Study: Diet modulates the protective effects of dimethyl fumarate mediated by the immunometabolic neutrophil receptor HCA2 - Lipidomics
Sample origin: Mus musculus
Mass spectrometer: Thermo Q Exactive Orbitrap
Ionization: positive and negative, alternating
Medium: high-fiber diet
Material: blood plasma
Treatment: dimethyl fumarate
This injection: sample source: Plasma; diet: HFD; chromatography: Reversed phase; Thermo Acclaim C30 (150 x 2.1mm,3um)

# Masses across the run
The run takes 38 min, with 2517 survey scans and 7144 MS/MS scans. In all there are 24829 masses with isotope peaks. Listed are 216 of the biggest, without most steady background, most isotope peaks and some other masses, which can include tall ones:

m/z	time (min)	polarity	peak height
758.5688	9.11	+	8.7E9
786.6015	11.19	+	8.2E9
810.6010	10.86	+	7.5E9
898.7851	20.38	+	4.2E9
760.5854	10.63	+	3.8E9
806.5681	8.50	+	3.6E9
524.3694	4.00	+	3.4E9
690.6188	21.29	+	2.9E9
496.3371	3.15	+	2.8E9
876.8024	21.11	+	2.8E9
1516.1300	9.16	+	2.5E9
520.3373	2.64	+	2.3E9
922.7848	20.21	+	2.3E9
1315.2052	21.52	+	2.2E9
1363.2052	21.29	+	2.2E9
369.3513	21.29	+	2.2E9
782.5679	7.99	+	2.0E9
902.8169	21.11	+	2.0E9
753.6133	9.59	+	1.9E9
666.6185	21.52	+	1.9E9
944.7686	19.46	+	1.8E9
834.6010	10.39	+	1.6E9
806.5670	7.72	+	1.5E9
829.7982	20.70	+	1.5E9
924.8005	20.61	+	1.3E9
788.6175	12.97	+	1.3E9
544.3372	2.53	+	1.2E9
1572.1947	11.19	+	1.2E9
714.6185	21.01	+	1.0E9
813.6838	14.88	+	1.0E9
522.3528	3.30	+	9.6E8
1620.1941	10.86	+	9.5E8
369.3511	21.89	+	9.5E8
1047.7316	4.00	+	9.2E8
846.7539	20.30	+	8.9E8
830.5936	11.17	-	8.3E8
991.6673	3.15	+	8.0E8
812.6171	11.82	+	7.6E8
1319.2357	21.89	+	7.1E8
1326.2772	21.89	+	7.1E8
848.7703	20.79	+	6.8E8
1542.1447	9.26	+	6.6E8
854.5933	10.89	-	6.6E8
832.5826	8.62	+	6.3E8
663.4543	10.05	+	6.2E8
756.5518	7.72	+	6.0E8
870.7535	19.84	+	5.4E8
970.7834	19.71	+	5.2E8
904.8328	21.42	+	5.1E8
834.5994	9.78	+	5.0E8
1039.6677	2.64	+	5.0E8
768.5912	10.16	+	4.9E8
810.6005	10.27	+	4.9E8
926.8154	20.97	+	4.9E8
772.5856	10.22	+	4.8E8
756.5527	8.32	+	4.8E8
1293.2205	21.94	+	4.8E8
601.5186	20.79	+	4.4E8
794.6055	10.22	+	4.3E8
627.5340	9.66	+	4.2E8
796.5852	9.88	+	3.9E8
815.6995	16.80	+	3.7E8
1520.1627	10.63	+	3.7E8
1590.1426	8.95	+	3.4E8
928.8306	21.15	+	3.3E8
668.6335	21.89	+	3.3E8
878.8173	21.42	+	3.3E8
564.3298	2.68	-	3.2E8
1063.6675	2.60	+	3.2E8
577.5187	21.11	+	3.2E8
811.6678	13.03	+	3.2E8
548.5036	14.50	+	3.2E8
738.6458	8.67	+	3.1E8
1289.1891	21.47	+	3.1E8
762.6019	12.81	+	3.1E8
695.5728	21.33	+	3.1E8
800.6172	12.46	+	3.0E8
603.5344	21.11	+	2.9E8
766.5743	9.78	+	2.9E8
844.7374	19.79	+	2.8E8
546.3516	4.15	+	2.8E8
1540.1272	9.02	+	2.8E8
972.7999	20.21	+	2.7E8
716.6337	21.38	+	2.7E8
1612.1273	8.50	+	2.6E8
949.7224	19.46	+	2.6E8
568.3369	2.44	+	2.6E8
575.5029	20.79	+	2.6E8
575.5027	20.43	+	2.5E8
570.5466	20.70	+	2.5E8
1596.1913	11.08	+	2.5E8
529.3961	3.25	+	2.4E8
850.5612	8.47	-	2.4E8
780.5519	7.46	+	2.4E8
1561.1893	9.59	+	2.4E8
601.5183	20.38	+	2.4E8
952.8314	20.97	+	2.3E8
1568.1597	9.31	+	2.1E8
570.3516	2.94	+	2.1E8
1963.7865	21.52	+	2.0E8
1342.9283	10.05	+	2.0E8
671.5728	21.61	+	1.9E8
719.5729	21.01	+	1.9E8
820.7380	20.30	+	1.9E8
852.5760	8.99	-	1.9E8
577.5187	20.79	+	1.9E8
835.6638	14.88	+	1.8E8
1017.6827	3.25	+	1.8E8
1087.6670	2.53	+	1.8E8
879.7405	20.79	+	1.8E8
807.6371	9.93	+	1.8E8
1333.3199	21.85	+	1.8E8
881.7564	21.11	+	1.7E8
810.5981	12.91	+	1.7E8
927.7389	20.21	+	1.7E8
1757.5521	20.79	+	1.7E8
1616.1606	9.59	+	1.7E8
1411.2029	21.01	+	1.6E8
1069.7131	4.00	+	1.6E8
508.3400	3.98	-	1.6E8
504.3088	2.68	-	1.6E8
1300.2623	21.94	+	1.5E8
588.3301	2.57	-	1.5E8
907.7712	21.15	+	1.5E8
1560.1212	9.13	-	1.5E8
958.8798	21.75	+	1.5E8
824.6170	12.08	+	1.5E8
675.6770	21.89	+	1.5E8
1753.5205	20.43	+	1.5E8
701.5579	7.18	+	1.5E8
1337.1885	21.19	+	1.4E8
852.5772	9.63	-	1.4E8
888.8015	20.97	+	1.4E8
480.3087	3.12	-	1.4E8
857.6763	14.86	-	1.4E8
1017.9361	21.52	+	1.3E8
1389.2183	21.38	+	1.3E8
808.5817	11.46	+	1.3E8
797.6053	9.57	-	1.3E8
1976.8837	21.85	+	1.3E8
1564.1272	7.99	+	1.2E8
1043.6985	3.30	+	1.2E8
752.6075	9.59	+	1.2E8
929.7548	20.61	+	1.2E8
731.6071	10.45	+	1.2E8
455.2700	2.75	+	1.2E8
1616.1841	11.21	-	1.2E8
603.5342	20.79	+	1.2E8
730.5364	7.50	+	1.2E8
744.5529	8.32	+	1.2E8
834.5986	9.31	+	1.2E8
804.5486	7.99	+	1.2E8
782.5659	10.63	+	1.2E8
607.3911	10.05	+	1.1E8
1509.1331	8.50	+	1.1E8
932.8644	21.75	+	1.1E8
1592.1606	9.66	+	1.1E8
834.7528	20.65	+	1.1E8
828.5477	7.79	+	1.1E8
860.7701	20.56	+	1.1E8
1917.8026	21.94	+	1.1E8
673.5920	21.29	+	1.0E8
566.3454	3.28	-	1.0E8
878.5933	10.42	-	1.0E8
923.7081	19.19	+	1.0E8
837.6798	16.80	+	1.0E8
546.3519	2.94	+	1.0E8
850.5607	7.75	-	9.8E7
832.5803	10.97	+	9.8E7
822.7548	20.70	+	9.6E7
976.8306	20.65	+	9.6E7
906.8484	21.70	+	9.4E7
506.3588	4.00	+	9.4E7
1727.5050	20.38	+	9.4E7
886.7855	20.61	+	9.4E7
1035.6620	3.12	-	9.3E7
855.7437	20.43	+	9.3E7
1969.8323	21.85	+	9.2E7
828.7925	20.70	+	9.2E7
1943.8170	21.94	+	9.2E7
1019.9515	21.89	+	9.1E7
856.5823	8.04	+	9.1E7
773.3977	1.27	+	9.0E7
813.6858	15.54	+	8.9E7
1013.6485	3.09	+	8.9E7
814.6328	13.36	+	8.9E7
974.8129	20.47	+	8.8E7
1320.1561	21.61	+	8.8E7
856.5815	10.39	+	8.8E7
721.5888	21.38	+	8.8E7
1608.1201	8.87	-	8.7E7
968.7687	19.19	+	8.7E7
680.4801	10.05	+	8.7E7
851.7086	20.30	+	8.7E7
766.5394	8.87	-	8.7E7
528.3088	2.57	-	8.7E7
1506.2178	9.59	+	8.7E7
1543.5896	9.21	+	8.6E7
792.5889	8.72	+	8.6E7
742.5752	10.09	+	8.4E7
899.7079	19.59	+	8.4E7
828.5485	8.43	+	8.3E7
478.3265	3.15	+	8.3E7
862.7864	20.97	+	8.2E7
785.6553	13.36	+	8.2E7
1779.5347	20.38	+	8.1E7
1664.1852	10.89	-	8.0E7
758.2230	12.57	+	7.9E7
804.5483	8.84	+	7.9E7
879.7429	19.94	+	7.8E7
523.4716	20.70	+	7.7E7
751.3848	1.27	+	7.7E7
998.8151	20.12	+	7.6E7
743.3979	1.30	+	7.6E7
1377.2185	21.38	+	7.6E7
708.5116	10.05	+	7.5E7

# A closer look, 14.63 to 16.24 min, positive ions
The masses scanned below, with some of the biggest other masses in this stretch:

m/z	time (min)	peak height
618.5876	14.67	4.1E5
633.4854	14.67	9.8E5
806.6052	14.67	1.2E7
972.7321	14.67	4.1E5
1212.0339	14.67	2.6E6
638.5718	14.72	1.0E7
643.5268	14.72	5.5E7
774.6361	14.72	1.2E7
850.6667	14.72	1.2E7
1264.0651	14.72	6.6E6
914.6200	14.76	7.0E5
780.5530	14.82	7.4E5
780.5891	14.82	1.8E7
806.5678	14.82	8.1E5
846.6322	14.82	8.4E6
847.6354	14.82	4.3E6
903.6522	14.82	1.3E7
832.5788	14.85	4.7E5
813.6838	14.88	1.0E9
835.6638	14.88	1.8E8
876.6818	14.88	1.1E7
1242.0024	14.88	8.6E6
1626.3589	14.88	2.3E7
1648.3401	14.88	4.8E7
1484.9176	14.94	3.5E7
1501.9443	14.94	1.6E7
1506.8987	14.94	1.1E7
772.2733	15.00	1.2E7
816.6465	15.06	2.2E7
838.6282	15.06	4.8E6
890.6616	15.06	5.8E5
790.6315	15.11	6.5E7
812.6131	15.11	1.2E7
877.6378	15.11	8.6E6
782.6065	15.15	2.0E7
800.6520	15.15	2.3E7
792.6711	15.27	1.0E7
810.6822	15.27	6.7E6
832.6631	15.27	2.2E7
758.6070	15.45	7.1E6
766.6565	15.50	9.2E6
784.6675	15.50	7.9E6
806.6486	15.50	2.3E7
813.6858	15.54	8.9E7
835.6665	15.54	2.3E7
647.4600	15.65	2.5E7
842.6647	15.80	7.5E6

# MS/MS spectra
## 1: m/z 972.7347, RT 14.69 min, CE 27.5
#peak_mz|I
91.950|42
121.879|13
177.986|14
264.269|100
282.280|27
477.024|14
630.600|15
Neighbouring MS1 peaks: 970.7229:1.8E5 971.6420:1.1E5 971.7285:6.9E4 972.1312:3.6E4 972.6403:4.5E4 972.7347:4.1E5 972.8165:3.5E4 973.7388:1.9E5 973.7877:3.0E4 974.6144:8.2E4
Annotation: Likely the lipid Hex2Cer 42:2;O2 (C54H101NO13, [M+H]+). (p = 0.80).
Fragment ions:
  264.269 = C18H34N+
  282.280 = C18H36NO+
  630.600 = C38H80NO5+

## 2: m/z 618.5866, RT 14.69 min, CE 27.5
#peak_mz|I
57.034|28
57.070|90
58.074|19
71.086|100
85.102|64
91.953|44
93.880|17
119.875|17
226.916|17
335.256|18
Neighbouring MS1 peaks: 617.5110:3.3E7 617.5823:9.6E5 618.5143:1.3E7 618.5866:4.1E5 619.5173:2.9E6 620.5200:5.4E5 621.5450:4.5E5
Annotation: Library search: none. Formula: undetermined. By mass alone: 85.102 C6H13+, 71.086 C5H11+, 57.070 C4H9+, 57.034 C3H5O+. The spectrum may be mixed.

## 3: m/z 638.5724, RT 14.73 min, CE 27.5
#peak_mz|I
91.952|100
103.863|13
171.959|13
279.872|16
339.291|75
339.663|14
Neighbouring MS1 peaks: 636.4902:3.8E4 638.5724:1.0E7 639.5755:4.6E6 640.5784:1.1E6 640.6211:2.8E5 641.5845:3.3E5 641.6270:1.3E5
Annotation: Tentative composition C39H76NO5+. Some main peaks are unassigned, so the spectrum may be mixed.

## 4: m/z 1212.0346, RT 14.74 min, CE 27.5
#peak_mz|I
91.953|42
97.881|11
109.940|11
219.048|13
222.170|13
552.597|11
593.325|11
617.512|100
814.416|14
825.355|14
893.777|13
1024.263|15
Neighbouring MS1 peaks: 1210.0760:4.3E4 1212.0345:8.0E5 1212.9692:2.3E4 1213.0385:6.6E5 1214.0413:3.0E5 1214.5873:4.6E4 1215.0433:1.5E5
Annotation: The ion is C74H140NaO10+. This ion alone may not settle the call. Some main peaks are unassigned, so the spectrum may be mixed.

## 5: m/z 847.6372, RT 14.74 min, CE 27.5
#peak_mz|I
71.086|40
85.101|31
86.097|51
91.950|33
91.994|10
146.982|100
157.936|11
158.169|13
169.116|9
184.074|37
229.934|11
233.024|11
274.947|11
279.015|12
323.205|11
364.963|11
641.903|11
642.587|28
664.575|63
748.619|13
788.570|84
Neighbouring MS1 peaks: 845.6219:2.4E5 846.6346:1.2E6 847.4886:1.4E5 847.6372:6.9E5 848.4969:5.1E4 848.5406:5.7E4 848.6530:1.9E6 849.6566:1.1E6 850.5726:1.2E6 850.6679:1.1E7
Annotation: A weak lead: PC O-40:4, C48H90NO7P, [M+Na]+. What was isolated is the M+1 isotope of that ion. (p = 0.70)

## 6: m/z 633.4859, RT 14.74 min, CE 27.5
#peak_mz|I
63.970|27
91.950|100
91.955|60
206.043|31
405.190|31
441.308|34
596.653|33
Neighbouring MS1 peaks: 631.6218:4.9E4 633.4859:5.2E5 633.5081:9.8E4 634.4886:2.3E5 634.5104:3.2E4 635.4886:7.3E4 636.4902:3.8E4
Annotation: The ion is C37H70KO5+. This ion alone may not settle the call. Some main peaks are unassigned, so the spectrum may be mixed.

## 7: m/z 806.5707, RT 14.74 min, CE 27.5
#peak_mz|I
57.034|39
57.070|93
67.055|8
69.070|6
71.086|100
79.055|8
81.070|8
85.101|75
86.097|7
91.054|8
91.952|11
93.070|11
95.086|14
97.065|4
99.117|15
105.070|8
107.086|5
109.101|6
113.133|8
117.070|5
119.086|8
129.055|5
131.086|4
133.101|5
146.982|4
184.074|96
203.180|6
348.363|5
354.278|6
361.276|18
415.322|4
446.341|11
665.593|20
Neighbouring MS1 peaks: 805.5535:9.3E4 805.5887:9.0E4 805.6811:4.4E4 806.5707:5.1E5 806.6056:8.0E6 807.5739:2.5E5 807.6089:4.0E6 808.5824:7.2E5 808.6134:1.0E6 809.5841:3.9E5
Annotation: A weak lead: PC 38:6, C46H80NO8P, [M+H]+. (p = 0.67) The spectrum may be mixed.
Fragment ions:
  57.034 = C3H5O+
  57.070 = C4H9+
  67.055 = C5H7+
  69.070 = C5H9+
  71.086 = C5H11+
  79.055 = C6H7+
  81.070 = C6H9+
  85.101 = C6H13+
  86.097 = C5H12N+
  91.054 = C7H7+
  93.070 = C7H9+
  95.086 = C7H11+
  97.065 = C6H9O+
  99.117 = C7H15+
  105.070 = C8H9+
  107.086 = C8H11+
  109.101 = C8H13+
  113.133 = C8H17+
  117.070 = C9H9+
  119.086 = C9H11+
  129.055 = C6H9O3+
  131.086 = C10H11+
  133.101 = C10H13+
  184.074 = C5H15NO4P+
  203.180 = C15H23+
  348.363 = C24H46N+
  361.276 = C23H37O3+
  415.322 = C27H43O3+
  446.341 = C24H49NO4P+
  665.593 = C45H77O3+

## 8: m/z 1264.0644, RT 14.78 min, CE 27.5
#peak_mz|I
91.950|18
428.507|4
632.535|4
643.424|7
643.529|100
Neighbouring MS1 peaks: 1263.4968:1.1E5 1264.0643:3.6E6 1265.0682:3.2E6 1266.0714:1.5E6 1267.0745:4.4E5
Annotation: Comes out with scan 3, and the two masses fit one molecule, C39H72O5, as [M+NH4]+ there and [2M+Na]+ here. The ion is then C78H144NaO10+.

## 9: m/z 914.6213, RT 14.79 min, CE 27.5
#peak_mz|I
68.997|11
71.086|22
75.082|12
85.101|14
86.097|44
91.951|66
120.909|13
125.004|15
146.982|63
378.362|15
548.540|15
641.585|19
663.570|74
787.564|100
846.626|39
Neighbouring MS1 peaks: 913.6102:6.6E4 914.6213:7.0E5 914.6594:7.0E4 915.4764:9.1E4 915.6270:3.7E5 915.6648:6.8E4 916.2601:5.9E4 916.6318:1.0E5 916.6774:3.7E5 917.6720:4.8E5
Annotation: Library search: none. Formula: undetermined. By mass alone: 86.097 C5H12N+, 85.101 C6H13+, 71.086 C5H11+. Often a marker: 86.097 (leucine or isoleucine immonium); isomers are possible.

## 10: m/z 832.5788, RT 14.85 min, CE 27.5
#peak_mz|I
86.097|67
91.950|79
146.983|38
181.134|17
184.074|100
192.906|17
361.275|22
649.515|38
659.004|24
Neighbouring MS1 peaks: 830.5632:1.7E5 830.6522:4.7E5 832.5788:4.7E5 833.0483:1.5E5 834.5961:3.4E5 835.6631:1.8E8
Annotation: C48H83NO8P+; most likely C48H82NO8P as [M+H]+. No structure assigned. A better scan would help confirm this. (p = 0.89).
Fragment ions:
  86.097 = C5H12N+
  184.074 = C5H15NO4P+
  361.275 = C23H37O3+

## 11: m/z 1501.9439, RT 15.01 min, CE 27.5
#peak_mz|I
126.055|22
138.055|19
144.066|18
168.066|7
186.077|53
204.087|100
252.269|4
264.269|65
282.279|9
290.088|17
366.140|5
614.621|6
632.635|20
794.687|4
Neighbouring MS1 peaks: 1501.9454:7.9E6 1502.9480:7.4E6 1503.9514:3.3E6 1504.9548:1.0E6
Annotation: C73H137N4O27+; most likely C73H133N3O27 as [M+NH4]+. No structure assigned. This ion alone may not settle the call. (p = 0.72).
Fragment ions:
  126.055 = C6H8NO2+
  138.055 = C7H8NO2+
  144.066 = C6H10NO3+
  168.066 = C8H10NO3+
  186.077 = C8H12NO4+
  204.087 = C8H14NO5+
  252.269 = C17H34N+
  264.269 = C18H34N+
  282.279 = C18H36NO+
  290.088 = C11H16NO8+

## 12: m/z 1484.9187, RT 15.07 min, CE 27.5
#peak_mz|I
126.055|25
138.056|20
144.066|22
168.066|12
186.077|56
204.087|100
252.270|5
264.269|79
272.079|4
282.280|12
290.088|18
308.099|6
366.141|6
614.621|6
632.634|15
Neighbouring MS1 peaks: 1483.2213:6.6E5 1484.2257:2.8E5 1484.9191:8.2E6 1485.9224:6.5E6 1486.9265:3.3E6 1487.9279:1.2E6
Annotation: Comes out with scan 11, and the two masses fit one molecule, C73H133N3O27, as [M+NH4]+ there and [M+H]+ here. [M+H]+ of C73H133N3O27; a weak lead is CCCCCCCCCCCCCC=CC(O)C(COC1OC(CO)C(OC2OC(CO)C(OC3OC(CO)C(O)C(O)C3NC(C)=O)C(OC3(C(=O)O)CC(O)C(NC(=O)CO)C(C(O)C(O)CO)O3)C2O)C(O)C1O)NC(=O)CCCCCCCCCCCCCCCCCCCCCCC or something close to it. (p = 0.56).
Fragment ions:
  126.055 = C6H8NO2+
  138.056 = C7H8NO2+
  144.066 = C6H10NO3+
  168.066 = C8H10NO3+
  186.077 = C8H12NO4+
  204.087 = C8H14NO5+
  252.270 = C17H34N+
  264.269 = C18H34N+
  272.079 = C11H14NO7+
  282.280 = C18H36NO+
  290.088 = C11H16NO8+
  308.099 = C11H18NO9+
  366.141 = C14H24NO10+

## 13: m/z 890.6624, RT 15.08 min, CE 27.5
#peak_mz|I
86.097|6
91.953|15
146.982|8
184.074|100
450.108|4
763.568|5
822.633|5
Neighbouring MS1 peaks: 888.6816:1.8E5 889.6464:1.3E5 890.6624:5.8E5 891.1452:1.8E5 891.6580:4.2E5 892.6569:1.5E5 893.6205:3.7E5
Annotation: Likely the lipid PC 44:6 (C52H92NO8P, [M+H]+). (p = 0.90).
Fragment ions:
  86.097 = C5H12N+
  184.074 = C5H15NO4P+
  763.568 = C45H80O7P+

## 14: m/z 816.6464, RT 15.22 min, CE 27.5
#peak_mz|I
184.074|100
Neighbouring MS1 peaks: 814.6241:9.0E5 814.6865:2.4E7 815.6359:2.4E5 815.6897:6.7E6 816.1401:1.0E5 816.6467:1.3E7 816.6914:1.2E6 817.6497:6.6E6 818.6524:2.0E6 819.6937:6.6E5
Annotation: Fragments are those of a phosphatidylcholine. Mass fits PC 38:1, C46H90NO8P, as [M+H]+.
Fragment ions:
  184.074 = C5H15NO4P+

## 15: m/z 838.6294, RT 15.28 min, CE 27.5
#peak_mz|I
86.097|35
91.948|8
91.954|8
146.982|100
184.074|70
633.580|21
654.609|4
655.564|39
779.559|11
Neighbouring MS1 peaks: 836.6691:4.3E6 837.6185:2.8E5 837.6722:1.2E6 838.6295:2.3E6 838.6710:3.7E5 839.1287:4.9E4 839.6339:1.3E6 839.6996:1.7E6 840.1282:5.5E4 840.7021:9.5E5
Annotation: Comes out with scan 14, and together they fit one molecule, C46H90NO8P, as [M+H]+ there and [M+Na]+ here. Lipid PC 38:1 (C46H90NO8P, [M+Na]+); chains and positions are not fixed. This ion alone may not settle the call. (p = 0.92).
Fragment ions:
  86.097 = C5H12N+
  146.982 = C2H5NaO4P+
  779.559 = C43H81NaO8P+ (C3H9N lost)

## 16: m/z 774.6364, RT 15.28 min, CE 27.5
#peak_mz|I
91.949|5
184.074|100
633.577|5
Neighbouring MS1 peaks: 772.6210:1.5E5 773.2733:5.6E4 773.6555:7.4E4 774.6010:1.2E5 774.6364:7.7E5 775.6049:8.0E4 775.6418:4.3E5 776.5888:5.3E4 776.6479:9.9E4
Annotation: Lipid: PC O-36:1 (C44H88NO7P, [M+H]+).
Fragment ions:
  184.074 = C5H15NO4P+

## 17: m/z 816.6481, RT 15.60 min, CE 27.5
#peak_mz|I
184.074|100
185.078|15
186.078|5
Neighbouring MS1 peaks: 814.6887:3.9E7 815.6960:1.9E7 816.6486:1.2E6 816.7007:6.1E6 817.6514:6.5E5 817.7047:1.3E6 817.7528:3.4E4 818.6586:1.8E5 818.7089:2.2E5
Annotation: C46H91NO8P+; most likely C46H90NO8P as [M+H]+. No structure assigned. (p = 1.00).
Fragment ions:
  184.074 = C5H15NO4P+

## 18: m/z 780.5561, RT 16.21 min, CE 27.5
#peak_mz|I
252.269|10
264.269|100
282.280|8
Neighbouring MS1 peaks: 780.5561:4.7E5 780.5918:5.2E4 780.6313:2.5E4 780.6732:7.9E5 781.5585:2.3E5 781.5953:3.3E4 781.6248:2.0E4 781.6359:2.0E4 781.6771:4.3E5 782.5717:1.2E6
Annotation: A weak lead: PC 34:2, C42H80NO8P, [M+Na]+. This ion alone may not settle the call. (p = 0.51) The spectrum may be mixed.
Fragment ions:
  252.269 = C17H34N+
  264.269 = C18H34N+
  282.280 = C18H36NO+

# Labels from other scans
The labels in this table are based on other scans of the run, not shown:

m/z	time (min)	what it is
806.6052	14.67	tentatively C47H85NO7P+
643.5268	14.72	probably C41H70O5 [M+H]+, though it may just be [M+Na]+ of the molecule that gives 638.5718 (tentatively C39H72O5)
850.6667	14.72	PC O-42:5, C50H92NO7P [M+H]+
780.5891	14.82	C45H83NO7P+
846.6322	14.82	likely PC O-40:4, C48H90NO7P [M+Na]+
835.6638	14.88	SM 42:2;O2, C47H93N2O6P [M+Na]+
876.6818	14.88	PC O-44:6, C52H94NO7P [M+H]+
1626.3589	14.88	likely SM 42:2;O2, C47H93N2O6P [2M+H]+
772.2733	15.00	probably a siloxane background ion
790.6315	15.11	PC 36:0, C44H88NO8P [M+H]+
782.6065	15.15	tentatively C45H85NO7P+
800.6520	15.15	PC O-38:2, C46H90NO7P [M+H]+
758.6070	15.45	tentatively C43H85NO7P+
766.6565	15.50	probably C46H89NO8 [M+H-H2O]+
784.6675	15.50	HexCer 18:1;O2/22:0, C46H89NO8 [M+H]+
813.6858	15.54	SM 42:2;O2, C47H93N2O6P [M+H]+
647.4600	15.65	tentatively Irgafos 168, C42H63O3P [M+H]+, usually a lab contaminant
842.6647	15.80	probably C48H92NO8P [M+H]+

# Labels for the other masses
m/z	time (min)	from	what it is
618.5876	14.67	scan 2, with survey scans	probably an isotope peak of 617.5833
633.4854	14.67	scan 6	probably C37H70KO5+ (the spectrum may be mixed)
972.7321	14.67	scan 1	likely Hex2Cer 42:2;O2, C54H101NO13 [M+H]+
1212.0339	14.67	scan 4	probably C74H140NaO10+ (the spectrum may be mixed)
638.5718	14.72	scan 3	tentatively C39H76NO5+ (the spectrum may be mixed), which with 1264.0651 fits [M+NH4]+ of C39H72O5
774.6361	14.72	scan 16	PC O-36:1, C44H88NO7P [M+H]+
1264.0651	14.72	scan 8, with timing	probably [2M+Na]+ of the molecule that gives 638.5718 (tentatively C39H72O5)
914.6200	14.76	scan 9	not assigned
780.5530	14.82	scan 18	tentatively PC 34:2, C42H80NO8P [M+Na]+ (the spectrum may be mixed)
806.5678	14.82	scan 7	tentatively PC 38:6, C46H80NO8P [M+H]+ (the spectrum may be mixed)
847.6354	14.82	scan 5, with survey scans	probably an isotope peak of 846.6322
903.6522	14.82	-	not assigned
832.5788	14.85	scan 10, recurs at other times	probably C48H82NO8P [M+H]+ (perhaps background, or a peak's tail)
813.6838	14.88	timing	probably [M+H]+ of the molecule that gives 835.6638 (SM 42:2;O2)
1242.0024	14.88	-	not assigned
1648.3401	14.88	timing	probably [2M+Na]+ of the molecule that gives 835.6638 (SM 42:2;O2)
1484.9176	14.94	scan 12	tentatively CCCCCCCCCCCCCC=CC(O)C(COC1OC(CO)C(OC2OC(CO)C(OC3OC(CO)C(O)C(O)C3NC(C)=O)C(OC3(C(=O)O)CC(O)C(NC(=O)CO)C(C(O)C(O)CO)O3)C2O)C(O)C1O)NC(=O)CCCCCCCCCCCCCCCCCCCCCCC or an isomer, C73H133N3O27 [M+H]+
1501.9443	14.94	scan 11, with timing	probably [M+NH4]+ of the molecule that gives 1484.9176 (C73H133N3O27)
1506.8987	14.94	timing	probably [M+Na]+ of the molecule that gives 1484.9176 (C73H133N3O27)
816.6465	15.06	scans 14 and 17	PC 38:1, C46H90NO8P [M+H]+
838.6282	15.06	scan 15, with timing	probably [M+Na]+ of the molecule that gives 816.6465 (PC 38:1)
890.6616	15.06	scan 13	likely PC 44:6, C52H92NO8P [M+H]+
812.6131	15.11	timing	probably [M+Na]+ of the molecule that gives 790.6315 (PC 36:0)
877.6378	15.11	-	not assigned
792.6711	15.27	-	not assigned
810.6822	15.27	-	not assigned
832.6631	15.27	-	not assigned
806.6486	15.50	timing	probably [M+Na]+ of the molecule that gives 784.6675 (HexCer 18:1;O2/22:0)
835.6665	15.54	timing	probably [M+Na]+ of the molecule that gives 813.6858 (SM 42:2;O2)

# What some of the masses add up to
- At 14.72 min, 2 masses probably come from one molecule, C39H72O5: 638.5718 [M+NH4]+ and 1264.0651 [2M+Na]+.
- At 14.88 min, 3 masses probably come from one molecule, SM 42:2;O2 (C47H93N2O6P): 835.6638 [M+Na]+, 813.6838 [M+H]+ and 1648.3401 [2M+Na]+.
- At 14.94 min, 3 masses probably come from one molecule, tentatively CCCCCCCCCCCCCC=CC(O)C(COC1OC(CO)C(OC2OC(CO)C(OC3OC(CO)C(O)C(O)C3NC(C)=O)C(OC3(C(=O)O)CC(O)C(NC(=O)CO)C(C(O)C(O)CO)O3)C2O)C(O)C1O)NC(=O)CCCCCCCCCCCCCCCCCCCCCCC or an isomer (C73H133N3O27): 1484.9176 [M+H]+, 1506.8987 [M+Na]+ and 1501.9443 [M+NH4]+.
- At 15.06 min, 2 masses probably come from one molecule, PC 38:1 (C46H90NO8P): 816.6465 [M+H]+ and 838.6282 [M+Na]+.
- At 15.11 min, 2 masses probably come from one molecule, PC 36:0 (C44H88NO8P): 790.6315 [M+H]+ and 812.6131 [M+Na]+.
- At 15.50 min, 2 masses probably come from one molecule, HexCer 18:1;O2/22:0 (C46H89NO8): 784.6675 [M+H]+ and 806.6486 [M+Na]+.
- At 15.54 min, 2 masses probably come from one molecule, SM 42:2;O2 (C47H93N2O6P): 813.6858 [M+H]+ and 835.6665 [M+Na]+.